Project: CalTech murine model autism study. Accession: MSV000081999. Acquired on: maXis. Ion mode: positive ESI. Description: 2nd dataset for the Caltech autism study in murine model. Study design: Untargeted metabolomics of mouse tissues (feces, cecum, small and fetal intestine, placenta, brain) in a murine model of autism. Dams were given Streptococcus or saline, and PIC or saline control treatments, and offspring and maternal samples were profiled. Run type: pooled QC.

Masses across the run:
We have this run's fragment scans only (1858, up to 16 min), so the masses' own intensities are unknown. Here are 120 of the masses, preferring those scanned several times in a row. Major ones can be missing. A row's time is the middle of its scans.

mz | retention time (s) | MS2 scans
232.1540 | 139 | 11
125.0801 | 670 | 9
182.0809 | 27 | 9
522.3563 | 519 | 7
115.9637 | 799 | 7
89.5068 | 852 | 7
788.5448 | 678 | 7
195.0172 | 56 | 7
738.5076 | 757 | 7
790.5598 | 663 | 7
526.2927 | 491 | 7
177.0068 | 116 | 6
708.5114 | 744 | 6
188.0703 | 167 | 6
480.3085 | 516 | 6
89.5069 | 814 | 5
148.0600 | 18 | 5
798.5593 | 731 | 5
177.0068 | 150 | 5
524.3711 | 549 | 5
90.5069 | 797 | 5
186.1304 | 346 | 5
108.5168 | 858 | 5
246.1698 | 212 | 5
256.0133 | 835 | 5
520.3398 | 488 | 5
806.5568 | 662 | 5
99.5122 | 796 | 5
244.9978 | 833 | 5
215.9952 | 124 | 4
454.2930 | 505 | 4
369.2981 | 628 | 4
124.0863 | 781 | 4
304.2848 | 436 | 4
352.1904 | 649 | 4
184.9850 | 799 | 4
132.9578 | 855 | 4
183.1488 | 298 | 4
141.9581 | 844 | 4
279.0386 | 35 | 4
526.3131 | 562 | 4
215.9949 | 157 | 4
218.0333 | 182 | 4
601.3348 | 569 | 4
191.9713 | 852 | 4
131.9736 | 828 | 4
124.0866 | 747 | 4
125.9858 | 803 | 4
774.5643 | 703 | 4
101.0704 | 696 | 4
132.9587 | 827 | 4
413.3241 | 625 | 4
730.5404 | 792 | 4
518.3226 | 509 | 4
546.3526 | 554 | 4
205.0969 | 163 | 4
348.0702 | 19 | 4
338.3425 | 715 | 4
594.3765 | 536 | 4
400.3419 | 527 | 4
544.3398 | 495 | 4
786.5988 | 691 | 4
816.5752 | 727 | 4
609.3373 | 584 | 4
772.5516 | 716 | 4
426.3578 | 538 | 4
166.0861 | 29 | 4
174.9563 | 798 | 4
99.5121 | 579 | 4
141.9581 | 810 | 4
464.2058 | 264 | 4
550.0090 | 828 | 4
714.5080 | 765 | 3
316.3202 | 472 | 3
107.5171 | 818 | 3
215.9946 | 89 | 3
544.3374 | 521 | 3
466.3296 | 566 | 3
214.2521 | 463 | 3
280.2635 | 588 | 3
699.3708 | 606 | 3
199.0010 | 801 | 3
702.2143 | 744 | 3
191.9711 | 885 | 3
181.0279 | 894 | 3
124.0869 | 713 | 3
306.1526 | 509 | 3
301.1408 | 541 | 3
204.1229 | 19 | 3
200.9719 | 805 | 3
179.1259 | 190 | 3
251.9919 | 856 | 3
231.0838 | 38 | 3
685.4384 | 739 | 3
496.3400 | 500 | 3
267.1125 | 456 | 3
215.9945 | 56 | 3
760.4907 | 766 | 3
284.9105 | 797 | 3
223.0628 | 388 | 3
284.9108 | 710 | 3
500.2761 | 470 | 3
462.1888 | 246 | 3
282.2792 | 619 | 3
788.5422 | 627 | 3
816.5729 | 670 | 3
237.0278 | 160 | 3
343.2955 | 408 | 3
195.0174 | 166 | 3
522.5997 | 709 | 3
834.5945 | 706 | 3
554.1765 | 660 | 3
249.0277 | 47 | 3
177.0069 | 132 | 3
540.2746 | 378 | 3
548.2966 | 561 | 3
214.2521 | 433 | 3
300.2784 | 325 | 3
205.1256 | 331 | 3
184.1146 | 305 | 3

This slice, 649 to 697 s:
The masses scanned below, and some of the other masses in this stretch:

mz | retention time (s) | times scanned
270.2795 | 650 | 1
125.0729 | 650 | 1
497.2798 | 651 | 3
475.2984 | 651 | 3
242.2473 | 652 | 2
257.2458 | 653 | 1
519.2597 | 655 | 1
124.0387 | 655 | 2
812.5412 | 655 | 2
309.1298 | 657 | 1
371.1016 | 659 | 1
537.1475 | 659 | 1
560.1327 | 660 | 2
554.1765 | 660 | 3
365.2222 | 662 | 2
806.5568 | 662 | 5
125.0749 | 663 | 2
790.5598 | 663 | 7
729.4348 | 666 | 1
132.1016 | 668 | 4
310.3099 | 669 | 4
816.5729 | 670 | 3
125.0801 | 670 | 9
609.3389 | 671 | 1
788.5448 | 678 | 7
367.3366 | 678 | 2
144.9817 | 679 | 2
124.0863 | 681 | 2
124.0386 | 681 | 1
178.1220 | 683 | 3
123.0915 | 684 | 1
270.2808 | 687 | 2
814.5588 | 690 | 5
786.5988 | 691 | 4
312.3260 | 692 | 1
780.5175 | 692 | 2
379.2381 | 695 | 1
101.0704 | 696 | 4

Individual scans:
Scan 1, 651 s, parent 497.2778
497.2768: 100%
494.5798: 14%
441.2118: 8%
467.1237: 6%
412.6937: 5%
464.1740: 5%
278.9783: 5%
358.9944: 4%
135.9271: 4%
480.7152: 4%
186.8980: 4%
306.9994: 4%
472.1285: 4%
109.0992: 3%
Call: Composition C28H43NaO4P+; not identified further. Another ion of the same compound would help confirm this.

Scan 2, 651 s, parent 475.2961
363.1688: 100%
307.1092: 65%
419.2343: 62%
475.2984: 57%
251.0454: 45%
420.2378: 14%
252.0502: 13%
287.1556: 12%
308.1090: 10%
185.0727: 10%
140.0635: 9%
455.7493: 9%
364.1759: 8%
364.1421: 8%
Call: C28H44O4P+; most likely C28H43O4P as [M+H]+. No structure assigned. Likely class: Organic phosphoric acids and derivatives.
Fragment ions: 475.2984 C28H44O4P+ (precursor); 419.2343 C24H36O4P+; 363.1688 C20H28O4P+; 307.1092 C16H20O4P+; 251.0454 C12H12O4P+
Ranked candidates for C28H43O4P [M+H]+: CC(C)(C)CC(C)(C)c1ccc(OP(=O)(O)Oc2ccc(C(C)(C)CC(C)(C)C)cc2)cc1: 0.10; bis(2,4-ditert-butylphenyl) hydrogen phosphate, CC(C)(C)c1ccc(OP(=O)(O)Oc2ccc(C(C)(C)C)cc2C(C)(C)C)c(C(C)(C)C)c1: 0.06; not listed: 0.84

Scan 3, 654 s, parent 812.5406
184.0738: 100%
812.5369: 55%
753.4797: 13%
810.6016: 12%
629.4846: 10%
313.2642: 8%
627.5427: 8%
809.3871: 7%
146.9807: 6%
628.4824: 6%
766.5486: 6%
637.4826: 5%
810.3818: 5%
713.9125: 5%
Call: Composition C42H80NNaO10P+; not identified further. Likely class: Glycerophospholipids. Another ion of the same compound would help confirm this.
Fragment ions: 812.5369 C42H80NNaO10P+ (precursor); 146.9807 C2H5NaO4P+

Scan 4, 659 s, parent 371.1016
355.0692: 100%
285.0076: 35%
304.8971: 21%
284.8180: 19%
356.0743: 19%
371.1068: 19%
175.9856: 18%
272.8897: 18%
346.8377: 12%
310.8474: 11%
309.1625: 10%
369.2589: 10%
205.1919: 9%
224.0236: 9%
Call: Reads as siloxane background ion. A better scan would help confirm this.

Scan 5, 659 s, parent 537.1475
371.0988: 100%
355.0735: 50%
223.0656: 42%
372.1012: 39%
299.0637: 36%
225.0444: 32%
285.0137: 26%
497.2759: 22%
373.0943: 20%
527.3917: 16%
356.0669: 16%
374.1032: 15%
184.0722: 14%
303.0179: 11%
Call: Reads as siloxane background ion.

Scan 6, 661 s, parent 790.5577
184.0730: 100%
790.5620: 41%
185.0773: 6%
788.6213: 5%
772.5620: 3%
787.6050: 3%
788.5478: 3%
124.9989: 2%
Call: C42H81NO10P+; most likely C42H80NO10P as [M+H]+. No structure assigned. Likely class: Glycerophospholipids.
Fragment ions: 790.5620 C42H81NO10P+ (precursor); 184.0730 C5H15NO4P+

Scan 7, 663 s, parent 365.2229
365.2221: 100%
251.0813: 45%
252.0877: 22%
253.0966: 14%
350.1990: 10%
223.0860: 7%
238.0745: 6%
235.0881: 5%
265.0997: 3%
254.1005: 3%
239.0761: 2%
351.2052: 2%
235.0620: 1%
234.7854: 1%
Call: [M+H]+ of C23H28N2O2; a weak lead is 1-(methylamino)-4-(octylamino)anthracene-9,10-dione, CCCCCCCCNc1ccc(NC)c2c1C(=O)c1ccccc1C2=O or something close to it. Likely class: Anthracenes.
Fragment ions: 365.2221 C23H29N2O2+ (precursor); 253.0966 C15H13N2O2+; 251.0813 C15H11N2O2+; 235.0881 C15H11N2O+; 223.0860 C14H11N2O+
Ranked candidates for C23H28N2O2 [M+H]+: 1-(methylamino)-4-(octylamino)anthracene-9,10-dione, CCCCCCCCNc1ccc(NC)c2c1C(=O)c1ccccc1C2=O: 0.25; 1-(2-ethylhexylamino)-4-(methylamino)anthracene-9,10-dione, CCCCC(CC)CNc1ccc(NC)c2c1C(=O)c1ccccc1C2=O: 0.20; not listed: 0.55

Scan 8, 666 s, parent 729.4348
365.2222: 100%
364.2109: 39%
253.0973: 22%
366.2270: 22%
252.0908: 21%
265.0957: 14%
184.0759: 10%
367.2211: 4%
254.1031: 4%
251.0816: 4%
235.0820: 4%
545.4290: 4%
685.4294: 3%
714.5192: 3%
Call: Appears at about the same time as scan 7, and together they fit one molecule, C23H28N2O2, as [M+H]+ there and [2M+H]+ here. The ion is then C46H57N4O4+.
Fragment ions: 365.2222 C23H29N2O2+; 265.0957 C16H13N2O2+; 253.0973 C15H13N2O2+; 251.0816 C15H11N2O2+; 184.0759 C12H10NO+

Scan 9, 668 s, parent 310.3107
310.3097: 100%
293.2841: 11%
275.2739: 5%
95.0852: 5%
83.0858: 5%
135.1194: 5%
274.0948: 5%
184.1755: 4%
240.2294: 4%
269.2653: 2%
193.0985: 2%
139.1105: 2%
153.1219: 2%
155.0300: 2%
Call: Ion formula probably C20H40NO+.

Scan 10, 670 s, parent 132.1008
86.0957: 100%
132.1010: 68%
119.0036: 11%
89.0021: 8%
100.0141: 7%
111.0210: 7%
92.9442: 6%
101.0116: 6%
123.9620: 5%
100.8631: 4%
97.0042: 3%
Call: C6H14NO2+; most likely C6H13NO2 as [M+H]+. No structure assigned. Likely class: Carboxylic acids and derivatives. A better scan would help confirm this.
Fragment ions: 132.1010 C6H14NO2+ (precursor); 86.0957 C5H12N+
Ranked candidates for C6H13NO2 [M+H]+: Leucine, CC(C)CC(N)C(=O)O: 0.45; Isoleucine, CCC(C)C(N)C(=O)O: 0.05; not listed: 0.50

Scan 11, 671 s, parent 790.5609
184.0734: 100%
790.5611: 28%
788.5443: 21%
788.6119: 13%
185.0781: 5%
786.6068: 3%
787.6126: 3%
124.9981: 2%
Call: C42H81NO10P+; most likely C42H80NO10P as [M+H]+. No structure assigned. Likely class: Glycerophospholipids.
Fragment ions: 790.5611 C42H81NO10P+ (precursor); 184.0734 C5H15NO4P+

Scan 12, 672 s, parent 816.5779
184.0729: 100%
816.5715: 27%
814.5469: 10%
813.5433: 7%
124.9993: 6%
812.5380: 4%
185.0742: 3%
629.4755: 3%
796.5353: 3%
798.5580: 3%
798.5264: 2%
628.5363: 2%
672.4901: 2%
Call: Ion formula probably C44H83NO10P+. Likely class: Glycerophospholipids.
Fragment ions: 816.5715 C44H83NO10P+ (precursor); 184.0729 C5H15NO4P+; 124.9993 C2H6O4P+
Ranked candidates for C44H82NO10P [M+H]+: CCCCCCCCCCCCCCC=COC(COC(=O)CCCCCCC1C(=O)CC(O)C1C=CC(O)CCCCC)COP(=O)([O-])OCC[N+](C)(C)C: 0.08; CCCCCCCCCCCCCCC=COCC(COP(=O)([O-])OCC[N+](C)(C)C)OC(=O)CCCCCCC1C(O)CC(=O)C1C=CC(O)CCCCC: 0.05; not listed: 0.87

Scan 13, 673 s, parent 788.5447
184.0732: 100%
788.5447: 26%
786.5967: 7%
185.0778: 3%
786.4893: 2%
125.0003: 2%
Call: Probably PS 36:2, C42H78NO10P, as [M+H]+.
Fragment ions: 788.5447 C42H79NO10P+ (precursor); 184.0732 C5H15NO4P+

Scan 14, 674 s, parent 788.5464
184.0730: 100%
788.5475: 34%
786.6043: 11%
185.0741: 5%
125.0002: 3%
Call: Probably PS 36:2, C42H78NO10P, as [M+H]+.
Fragment ions: 788.5475 C42H79NO10P+ (precursor); 184.0730 C5H15NO4P+

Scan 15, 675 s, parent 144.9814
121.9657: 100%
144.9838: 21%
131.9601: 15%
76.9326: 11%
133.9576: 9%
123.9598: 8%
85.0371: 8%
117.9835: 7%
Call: Reads as inorganic or metal-containing ion.

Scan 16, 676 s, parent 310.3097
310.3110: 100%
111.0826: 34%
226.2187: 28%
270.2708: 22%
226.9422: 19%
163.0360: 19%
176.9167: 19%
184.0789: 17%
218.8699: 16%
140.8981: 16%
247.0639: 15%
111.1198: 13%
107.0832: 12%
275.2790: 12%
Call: Ion formula probably C20H40NO+. A better scan would help confirm this.

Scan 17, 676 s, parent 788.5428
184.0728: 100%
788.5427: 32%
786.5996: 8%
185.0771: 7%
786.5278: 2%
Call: Probably PS 36:2, C42H78NO10P, as [M+H]+.
Fragment ions: 788.5427 C42H79NO10P+ (precursor); 184.0728 C5H15NO4P+

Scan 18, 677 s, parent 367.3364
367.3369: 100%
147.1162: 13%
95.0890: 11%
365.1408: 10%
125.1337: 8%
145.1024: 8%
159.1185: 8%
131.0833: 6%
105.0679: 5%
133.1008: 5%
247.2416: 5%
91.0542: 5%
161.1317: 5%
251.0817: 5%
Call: Ion formula probably C27H43+.

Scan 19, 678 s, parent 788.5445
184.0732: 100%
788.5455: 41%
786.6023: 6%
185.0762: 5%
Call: Probably PS 36:2, C42H78NO10P, as [M+H]+.
Fragment ions: 788.5455 C42H79NO10P+ (precursor); 184.0732 C5H15NO4P+

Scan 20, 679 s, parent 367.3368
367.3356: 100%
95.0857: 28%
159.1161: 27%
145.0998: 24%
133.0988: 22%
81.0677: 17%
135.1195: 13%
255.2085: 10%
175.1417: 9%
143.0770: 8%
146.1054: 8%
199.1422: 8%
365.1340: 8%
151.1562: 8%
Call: [M+H-2H2O]+ of C27H46O2; a weak lead is cholest-5-ene-3beta,24-diol, CC(C)C(O)CCC(C)C1CCC2C3CC=C4CC(O)CCC4(C)C3CCC12C or something close to it.

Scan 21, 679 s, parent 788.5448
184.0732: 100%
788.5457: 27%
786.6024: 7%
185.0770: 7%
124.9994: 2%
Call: Probably PS 36:2, C42H78NO10P, as [M+H]+.
Fragment ions: 788.5457 C42H79NO10P+ (precursor); 184.0732 C5H15NO4P+

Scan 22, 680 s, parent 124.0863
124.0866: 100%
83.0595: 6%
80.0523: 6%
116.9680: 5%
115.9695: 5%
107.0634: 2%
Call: Ion formula probably C6H10N3+.

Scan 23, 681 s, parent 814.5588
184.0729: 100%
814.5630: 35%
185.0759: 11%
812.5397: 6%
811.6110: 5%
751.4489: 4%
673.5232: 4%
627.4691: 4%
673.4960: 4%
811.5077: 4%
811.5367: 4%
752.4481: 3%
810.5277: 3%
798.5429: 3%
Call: C44H81NO10P+; most likely C44H80NO10P as [M+H]+. No structure assigned. Likely class: Glycerophospholipids.
Fragment ions: 814.5630 C44H81NO10P+ (precursor); 184.0729 C5H15NO4P+

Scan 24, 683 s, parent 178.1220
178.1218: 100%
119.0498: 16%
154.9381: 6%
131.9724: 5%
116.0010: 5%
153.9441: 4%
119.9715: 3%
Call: Ion formula probably C11H16NO+.

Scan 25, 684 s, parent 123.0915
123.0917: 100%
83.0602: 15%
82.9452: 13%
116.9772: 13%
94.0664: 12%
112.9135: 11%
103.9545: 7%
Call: C7H11N2+; most likely C7H10N2 as [M+H]+. No structure assigned.

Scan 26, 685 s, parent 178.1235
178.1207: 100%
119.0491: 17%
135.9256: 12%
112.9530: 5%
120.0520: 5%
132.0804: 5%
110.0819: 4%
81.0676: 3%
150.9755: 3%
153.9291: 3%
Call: Composition C11H16NO+; not identified further. A better scan would help confirm this.

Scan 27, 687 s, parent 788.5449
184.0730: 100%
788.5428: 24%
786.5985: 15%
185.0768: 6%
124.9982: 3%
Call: Probably PS 36:2, C42H78NO10P, as [M+H]+.
Fragment ions: 788.5428 C42H79NO10P+ (precursor); 184.0730 C5H15NO4P+

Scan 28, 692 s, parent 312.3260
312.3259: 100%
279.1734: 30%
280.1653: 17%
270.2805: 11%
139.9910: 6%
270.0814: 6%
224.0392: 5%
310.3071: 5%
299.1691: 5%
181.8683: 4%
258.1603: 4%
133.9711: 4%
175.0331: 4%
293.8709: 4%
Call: Ion formula probably C20H42NO+. A better scan would help confirm this.

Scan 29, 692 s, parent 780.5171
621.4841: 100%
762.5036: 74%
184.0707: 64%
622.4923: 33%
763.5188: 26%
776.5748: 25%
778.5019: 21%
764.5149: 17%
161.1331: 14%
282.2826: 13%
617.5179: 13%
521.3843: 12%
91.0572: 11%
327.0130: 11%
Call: Ion formula probably C43H75NO9P+.
Fragment ions: 762.5036 C43H73NO8P+; 521.3843 C31H53O6+; 161.1331 C12H17+

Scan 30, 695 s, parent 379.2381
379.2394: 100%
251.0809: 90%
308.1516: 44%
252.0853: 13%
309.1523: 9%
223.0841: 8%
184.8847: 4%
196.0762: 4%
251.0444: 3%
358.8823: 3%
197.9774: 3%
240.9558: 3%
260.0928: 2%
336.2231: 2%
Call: C24H31N2O2+; most likely C24H30N2O2 as [M+H]+. No structure assigned. A better scan would help confirm this.
Fragment ions: 379.2394 C24H31N2O2+ (precursor); 251.0809 C15H11N2O2+; 196.0762 C13H10NO+
Ranked candidates for C24H30N2O2 [M+H]+: 1,4-bis(pentylamino)anthracene-9,10-dione, CCCCCNc1ccc(NCCCCC)c2c1C(=O)c1ccccc1C2=O: 0.05; CCCCCNc1ccc(NCCC(C)C)c2c1C(=O)c1ccccc1C2=O (in silico): 0.03; CCCCNc1ccc(N(C)CCC(C)C)c2c1C(=O)c1ccccc1C2=O (in silico): 0.03; not listed: 0.89

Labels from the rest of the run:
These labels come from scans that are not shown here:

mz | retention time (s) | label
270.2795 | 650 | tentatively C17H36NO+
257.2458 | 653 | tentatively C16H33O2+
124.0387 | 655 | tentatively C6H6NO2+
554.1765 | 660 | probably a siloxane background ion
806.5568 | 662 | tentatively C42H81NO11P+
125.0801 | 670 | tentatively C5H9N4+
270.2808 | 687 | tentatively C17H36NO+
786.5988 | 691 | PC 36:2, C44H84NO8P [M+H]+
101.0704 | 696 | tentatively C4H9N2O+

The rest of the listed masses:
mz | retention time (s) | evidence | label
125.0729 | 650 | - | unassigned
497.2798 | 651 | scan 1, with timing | probably [M+Na]+ of the molecule that gives 475.2984 (C28H43O4P)
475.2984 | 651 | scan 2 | probably C28H43O4P [M+H]+
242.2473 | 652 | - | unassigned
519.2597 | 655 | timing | probably [M+2Na-H]+ of the molecule that gives 475.2984 (C28H43O4P)
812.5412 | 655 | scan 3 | probably C42H80NNaO10P+
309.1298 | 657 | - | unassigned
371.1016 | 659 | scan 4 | probably a siloxane background ion
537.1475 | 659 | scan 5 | probably a siloxane background ion
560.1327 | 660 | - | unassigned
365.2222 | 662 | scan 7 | tentatively 1-(methylamino)-4-(octylamino)anthracene-9,10-dione or an isomer, C23H28N2O2 [M+H]+, usually a lab contaminant
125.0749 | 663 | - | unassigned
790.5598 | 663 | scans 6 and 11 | probably C42H80NO10P [M+H]+
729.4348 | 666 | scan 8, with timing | probably [2M+H]+ of the molecule that gives 365.2222 (C23H28N2O2), usually a lab contaminant
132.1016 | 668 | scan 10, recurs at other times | probably C6H13NO2 [M+H]+ (perhaps background, or a peak's tail)
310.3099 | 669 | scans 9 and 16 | tentatively C20H40NO+
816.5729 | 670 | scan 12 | tentatively C44H83NO10P+
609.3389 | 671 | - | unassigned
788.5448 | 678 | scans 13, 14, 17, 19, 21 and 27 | likely PS 36:2, C42H78NO10P [M+H]+
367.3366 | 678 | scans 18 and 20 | tentatively cholest-5-ene-3beta,24-diol or an isomer, C27H46O2 [M+H-2H2O]+
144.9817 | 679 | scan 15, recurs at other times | probably an inorganic or metal-containing ion (perhaps background, or a peak's tail)
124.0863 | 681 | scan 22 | tentatively C6H10N3+
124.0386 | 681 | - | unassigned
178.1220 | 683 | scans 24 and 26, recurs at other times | tentatively C11H16NO+ (perhaps background, or a peak's tail)
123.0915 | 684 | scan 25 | probably C7H10N2 [M+H]+
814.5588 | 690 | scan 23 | probably C44H80NO10P [M+H]+
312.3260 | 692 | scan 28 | tentatively C20H42NO+
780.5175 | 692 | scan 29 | tentatively C43H75NO9P+
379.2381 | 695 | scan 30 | probably C24H30N2O2 [M+H]+

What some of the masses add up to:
- At 651 s, 3 masses probably come from one molecule, C28H43O4P: 475.2984 [M+H]+, 497.2798 [M+Na]+ and 519.2597 [M+2Na-H]+.
- At 662 s, 2 masses probably come from one molecule, tentatively 1-(methylamino)-4-(octylamino)anthracene-9,10-dione or an isomer (C23H28N2O2), usually a lab contaminant: 365.2222 [M+H]+ and 729.4348 [2M+H]+.